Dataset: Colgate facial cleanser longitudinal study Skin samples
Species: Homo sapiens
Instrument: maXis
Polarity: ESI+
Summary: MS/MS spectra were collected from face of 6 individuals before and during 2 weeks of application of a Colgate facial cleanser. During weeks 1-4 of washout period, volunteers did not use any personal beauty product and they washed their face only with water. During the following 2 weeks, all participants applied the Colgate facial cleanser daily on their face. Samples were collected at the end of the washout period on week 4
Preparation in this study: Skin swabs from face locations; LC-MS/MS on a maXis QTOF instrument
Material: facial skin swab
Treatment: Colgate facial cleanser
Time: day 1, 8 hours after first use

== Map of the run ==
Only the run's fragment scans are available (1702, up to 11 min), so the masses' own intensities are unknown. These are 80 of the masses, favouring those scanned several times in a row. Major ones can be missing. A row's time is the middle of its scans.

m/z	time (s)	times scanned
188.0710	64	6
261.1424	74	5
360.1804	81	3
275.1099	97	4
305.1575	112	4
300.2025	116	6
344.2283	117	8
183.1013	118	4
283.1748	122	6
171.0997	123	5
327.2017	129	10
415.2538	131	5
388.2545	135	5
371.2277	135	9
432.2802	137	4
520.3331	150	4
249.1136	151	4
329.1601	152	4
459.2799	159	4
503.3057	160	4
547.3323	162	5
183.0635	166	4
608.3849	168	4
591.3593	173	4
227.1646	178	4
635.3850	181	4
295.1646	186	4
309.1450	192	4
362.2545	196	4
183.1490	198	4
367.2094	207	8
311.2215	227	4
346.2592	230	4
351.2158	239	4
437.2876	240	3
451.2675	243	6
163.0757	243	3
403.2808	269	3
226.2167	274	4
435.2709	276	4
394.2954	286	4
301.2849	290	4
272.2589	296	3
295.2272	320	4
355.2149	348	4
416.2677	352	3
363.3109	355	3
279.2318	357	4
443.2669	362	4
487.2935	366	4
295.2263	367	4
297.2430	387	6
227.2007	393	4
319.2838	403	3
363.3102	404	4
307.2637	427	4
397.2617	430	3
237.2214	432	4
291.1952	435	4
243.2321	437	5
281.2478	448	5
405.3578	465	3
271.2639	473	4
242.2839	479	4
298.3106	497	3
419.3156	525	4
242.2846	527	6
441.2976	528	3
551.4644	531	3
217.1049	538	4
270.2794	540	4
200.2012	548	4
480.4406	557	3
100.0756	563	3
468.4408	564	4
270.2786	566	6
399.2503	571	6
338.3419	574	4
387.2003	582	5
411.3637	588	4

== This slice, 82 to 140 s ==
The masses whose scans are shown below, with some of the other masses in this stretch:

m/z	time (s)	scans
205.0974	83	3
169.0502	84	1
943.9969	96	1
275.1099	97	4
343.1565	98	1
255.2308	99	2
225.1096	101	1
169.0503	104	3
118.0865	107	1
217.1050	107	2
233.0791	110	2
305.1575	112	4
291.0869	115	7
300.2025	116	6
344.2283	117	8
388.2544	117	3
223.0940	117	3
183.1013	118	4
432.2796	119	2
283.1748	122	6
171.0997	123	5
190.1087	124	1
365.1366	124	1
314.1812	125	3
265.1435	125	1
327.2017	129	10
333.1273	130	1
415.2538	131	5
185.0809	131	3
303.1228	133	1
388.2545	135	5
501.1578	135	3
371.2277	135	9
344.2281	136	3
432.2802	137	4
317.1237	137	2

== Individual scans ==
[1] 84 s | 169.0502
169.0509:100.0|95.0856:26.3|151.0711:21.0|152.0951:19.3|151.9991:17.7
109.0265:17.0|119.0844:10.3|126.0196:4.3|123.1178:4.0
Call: Ion formula probably C8H9O4+. This scan alone may not settle the call.

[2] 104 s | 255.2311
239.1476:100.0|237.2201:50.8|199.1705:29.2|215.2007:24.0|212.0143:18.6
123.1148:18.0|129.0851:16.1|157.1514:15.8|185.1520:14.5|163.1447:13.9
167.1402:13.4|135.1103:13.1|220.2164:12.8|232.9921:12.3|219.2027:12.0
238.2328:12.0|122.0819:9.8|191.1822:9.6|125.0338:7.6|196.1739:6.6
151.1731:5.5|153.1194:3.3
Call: C16H31O2+; most likely C16H30O2 as [M+H]+. No structure assigned. Some main peaks are unassigned, so the spectrum may be mixed.

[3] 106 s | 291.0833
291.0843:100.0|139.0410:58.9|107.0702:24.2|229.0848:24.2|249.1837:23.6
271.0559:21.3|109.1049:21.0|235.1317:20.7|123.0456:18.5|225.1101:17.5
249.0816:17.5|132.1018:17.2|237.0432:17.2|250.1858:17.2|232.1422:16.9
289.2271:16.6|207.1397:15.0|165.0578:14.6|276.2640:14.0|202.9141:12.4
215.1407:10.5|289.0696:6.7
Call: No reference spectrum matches. No confident formula. Low-mass fragments fit 123.0456 C7H7O2+, 107.0702 C4H11O3+.

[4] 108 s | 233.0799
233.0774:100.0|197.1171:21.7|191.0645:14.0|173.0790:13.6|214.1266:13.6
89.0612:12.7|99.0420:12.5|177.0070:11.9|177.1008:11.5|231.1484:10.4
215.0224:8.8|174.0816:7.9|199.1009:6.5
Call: Ion formula probably C11H14NaO4+. This scan alone may not settle the call.

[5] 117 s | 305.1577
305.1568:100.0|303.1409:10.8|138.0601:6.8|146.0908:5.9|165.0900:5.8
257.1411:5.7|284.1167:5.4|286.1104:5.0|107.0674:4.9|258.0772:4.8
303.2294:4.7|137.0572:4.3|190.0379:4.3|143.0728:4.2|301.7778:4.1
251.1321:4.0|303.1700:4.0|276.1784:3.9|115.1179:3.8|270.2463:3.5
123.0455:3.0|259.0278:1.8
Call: Ion formula probably C12H26NaO7+. Another ion of the same compound would help confirm this.

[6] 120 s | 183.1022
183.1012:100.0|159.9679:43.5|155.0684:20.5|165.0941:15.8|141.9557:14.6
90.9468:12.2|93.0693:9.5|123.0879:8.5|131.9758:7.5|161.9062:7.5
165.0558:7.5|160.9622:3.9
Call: Ion formula probably C10H15O3+.

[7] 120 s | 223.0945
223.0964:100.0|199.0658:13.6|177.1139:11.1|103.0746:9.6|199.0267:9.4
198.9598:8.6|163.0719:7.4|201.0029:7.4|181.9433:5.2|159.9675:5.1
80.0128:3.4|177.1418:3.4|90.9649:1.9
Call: Ion formula probably C10H16NaO4+. This scan alone may not settle the call.

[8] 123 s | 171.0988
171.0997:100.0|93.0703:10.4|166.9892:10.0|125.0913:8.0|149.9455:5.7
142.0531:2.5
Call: The ion is C7H16NaO3+. This scan alone may not settle the call.

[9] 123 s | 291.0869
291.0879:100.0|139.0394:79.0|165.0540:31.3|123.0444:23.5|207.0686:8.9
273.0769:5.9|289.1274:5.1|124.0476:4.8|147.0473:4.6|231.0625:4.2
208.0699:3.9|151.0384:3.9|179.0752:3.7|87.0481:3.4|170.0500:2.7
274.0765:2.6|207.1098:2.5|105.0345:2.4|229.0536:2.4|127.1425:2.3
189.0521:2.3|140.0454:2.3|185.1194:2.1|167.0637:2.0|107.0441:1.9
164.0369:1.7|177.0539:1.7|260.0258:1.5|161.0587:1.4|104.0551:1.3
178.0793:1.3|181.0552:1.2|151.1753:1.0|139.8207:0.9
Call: C15H15O6+; most likely C15H14O6 as [M+H]+. No structure assigned. Likely class: Flavonoids. This scan alone may not settle the call.
Structure candidates for C15H14O6 [M+H]+, most likely first: epicatechin, Oc1cc(O)c2c(c1)OC(c1ccc(O)c(O)c1)C(O)C2 39%; 2-(2,3-dihydroxyphenyl)-3,4-dihydro-2H-chromene-3,5,7-triol, Oc1cc(O)c2c(c1)OC(c1cccc(O)c1O)C(O)C2 7%; not listed 54%
Peak assignments: 123.0444 C7H7O2+; 139.0394 C7H7O3+; 151.0384 C8H7O3+; 165.0540 C9H9O3+; 273.0769 C15H13O5+ loss of H2O; 291.0879 precursor

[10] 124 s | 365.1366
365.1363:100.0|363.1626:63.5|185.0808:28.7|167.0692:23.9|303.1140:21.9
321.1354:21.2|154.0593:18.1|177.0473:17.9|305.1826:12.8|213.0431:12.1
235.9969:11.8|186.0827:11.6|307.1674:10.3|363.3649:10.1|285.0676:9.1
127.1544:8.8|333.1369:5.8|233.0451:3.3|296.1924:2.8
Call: Ion formula probably C20H22NaO5+. Another ion of the same compound would help confirm this.

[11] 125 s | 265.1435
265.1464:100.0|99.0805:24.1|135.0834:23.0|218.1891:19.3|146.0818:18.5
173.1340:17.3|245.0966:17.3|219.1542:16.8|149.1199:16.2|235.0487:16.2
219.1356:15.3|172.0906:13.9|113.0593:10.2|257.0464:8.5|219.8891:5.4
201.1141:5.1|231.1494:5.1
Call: Ion formula probably C15H21O4+.

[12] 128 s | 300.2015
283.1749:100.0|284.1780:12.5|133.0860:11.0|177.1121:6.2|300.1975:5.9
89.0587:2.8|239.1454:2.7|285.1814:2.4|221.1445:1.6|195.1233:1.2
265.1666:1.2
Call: C12H26O7, seen as [M+NH4]+; assigned to Hexaethylene glycol, OCCOCCOCCOCCOCCOCCO.
Structure candidates for C12H26O7 [M+NH4]+, most likely first: Hexaethylene glycol, OCCOCCOCCOCCOCCOCCO 96%; not listed 4%
Peak assignments: 133.0860 C6H13O3+; 283.1749 C12H27O7+ loss of NH3

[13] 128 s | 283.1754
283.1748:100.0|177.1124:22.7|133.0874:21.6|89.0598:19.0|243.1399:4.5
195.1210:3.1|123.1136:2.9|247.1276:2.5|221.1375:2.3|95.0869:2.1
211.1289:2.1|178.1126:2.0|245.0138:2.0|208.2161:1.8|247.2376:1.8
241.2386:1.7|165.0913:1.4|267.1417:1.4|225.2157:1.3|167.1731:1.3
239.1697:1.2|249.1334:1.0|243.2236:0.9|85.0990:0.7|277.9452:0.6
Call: [M+H]+ of C12H26O7; best candidate, uncertain: Hexaethylene glycol, OCCOCCOCCOCCOCCOCCO. This scan alone may not settle the call.
Structure candidates for C12H26O7 [M+H]+, most likely first: Hexaethylene glycol, OCCOCCOCCOCCOCCOCCO 53%; not listed 47%
Peak assignments: 89.0598 C4H9O2+; 95.0869 C7H11+; 133.0874 C6H13O3+; 165.0913 C10H13O2+; 177.1124 C8H17O4+; 221.1375 C10H21O5+ loss of C2H6O2; 249.1334 C11H21O6+; 283.1748 precursor

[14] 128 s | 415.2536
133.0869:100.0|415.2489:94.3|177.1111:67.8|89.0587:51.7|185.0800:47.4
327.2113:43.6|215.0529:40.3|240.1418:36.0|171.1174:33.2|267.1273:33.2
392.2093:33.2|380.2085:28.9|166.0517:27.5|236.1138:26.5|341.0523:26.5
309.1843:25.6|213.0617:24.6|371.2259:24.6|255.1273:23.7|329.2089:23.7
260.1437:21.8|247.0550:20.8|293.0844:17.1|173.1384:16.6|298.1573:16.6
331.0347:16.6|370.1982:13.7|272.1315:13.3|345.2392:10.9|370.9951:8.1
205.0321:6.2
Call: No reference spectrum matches. No confident formula. Losses from the precursor: C2H7N to 370.1982. Low-mass fragments fit 171.1174 C13H15+, 89.0587 C4H9O2+.

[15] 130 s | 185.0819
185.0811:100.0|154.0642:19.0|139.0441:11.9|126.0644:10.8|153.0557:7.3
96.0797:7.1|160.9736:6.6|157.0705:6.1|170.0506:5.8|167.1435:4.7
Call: Ion formula probably C9H13O4+. This scan alone may not settle the call.

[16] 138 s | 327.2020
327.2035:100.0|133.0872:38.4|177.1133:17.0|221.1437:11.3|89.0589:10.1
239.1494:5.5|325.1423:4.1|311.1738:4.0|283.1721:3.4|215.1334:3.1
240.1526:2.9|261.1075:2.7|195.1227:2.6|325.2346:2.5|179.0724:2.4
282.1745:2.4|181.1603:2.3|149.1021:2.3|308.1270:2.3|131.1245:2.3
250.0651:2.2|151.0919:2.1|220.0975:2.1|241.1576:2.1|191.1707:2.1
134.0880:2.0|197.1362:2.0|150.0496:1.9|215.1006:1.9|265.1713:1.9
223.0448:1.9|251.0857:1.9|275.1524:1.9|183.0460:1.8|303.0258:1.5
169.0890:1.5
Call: [M+H]+ of C14H30O8; best candidate, uncertain: heptaethylene glycol, OCCOCCOCCOCCOCCOCCOCCO. Likely class: Organooxygen compounds.
Structure candidates for C14H30O8 [M+H]+, most likely first: heptaethylene glycol, OCCOCCOCCOCCOCCOCCOCCO 61%; not listed 39%
Peak assignments: 89.0589 C4H9O2+; 133.0872 C6H13O3+; 177.1133 C8H17O4+; 181.1603 C12H21O+; 195.1227 C8H19O5+; 239.1494 C10H23O6+ loss of C4H8O2; 327.2035 precursor

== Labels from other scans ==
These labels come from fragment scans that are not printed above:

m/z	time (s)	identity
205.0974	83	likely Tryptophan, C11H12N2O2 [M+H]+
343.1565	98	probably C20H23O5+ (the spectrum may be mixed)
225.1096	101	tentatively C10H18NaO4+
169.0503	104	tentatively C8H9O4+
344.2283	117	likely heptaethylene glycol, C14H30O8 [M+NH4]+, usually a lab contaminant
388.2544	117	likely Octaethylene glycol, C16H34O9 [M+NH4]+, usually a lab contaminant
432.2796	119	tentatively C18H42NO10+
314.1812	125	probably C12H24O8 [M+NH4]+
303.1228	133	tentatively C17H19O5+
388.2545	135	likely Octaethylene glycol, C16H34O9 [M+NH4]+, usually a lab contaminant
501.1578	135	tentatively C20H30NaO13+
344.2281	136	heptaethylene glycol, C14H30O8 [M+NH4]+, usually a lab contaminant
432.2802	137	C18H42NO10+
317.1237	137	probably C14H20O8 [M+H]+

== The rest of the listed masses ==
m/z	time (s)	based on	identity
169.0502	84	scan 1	tentatively C8H9O4+
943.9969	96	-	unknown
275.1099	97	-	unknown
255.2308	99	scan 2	probably C16H30O2 [M+H]+ (the spectrum may be mixed)
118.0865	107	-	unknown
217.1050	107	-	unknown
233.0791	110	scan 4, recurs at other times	tentatively C11H14NaO4+ (perhaps background, or a peak's tail)
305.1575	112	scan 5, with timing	probably [M+Na]+ of the molecule that gives 300.2025 (Hexaethylene glycol), usually a lab contaminant
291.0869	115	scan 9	probably C15H14O6 [M+H]+
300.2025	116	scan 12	Hexaethylene glycol, C12H26O7 [M+NH4]+, usually a lab contaminant
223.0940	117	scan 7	tentatively C10H16NaO4+
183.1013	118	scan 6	tentatively C10H15O3+
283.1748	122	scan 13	tentatively Hexaethylene glycol, C12H26O7 [M+H]+, usually a lab contaminant
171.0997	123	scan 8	probably C7H16NaO3+
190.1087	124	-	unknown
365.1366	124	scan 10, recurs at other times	tentatively C20H22NaO5+ (perhaps background, or a peak's tail)
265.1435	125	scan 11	tentatively C15H21O4+
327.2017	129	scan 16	tentatively heptaethylene glycol, C14H30O8 [M+H]+, usually a lab contaminant
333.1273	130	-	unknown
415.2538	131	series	likely an ethoxylated polymer, in a series with steps of C2H4O
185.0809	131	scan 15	tentatively C9H13O4+
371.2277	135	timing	probably [M+H]+ of the molecule that gives 388.2545 (likely Octaethylene glycol), usually a lab contaminant

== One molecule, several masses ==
- At 116 s, 2 masses probably come from one molecule, Hexaethylene glycol (C12H26O7), usually a lab contaminant: 300.2025 [M+NH4]+ and 305.1575 [M+Na]+.
- At 135 s, 2 masses probably come from one molecule, likely Octaethylene glycol (C16H34O9), usually a lab contaminant: 388.2545 [M+NH4]+ and 371.2277 [M+H]+.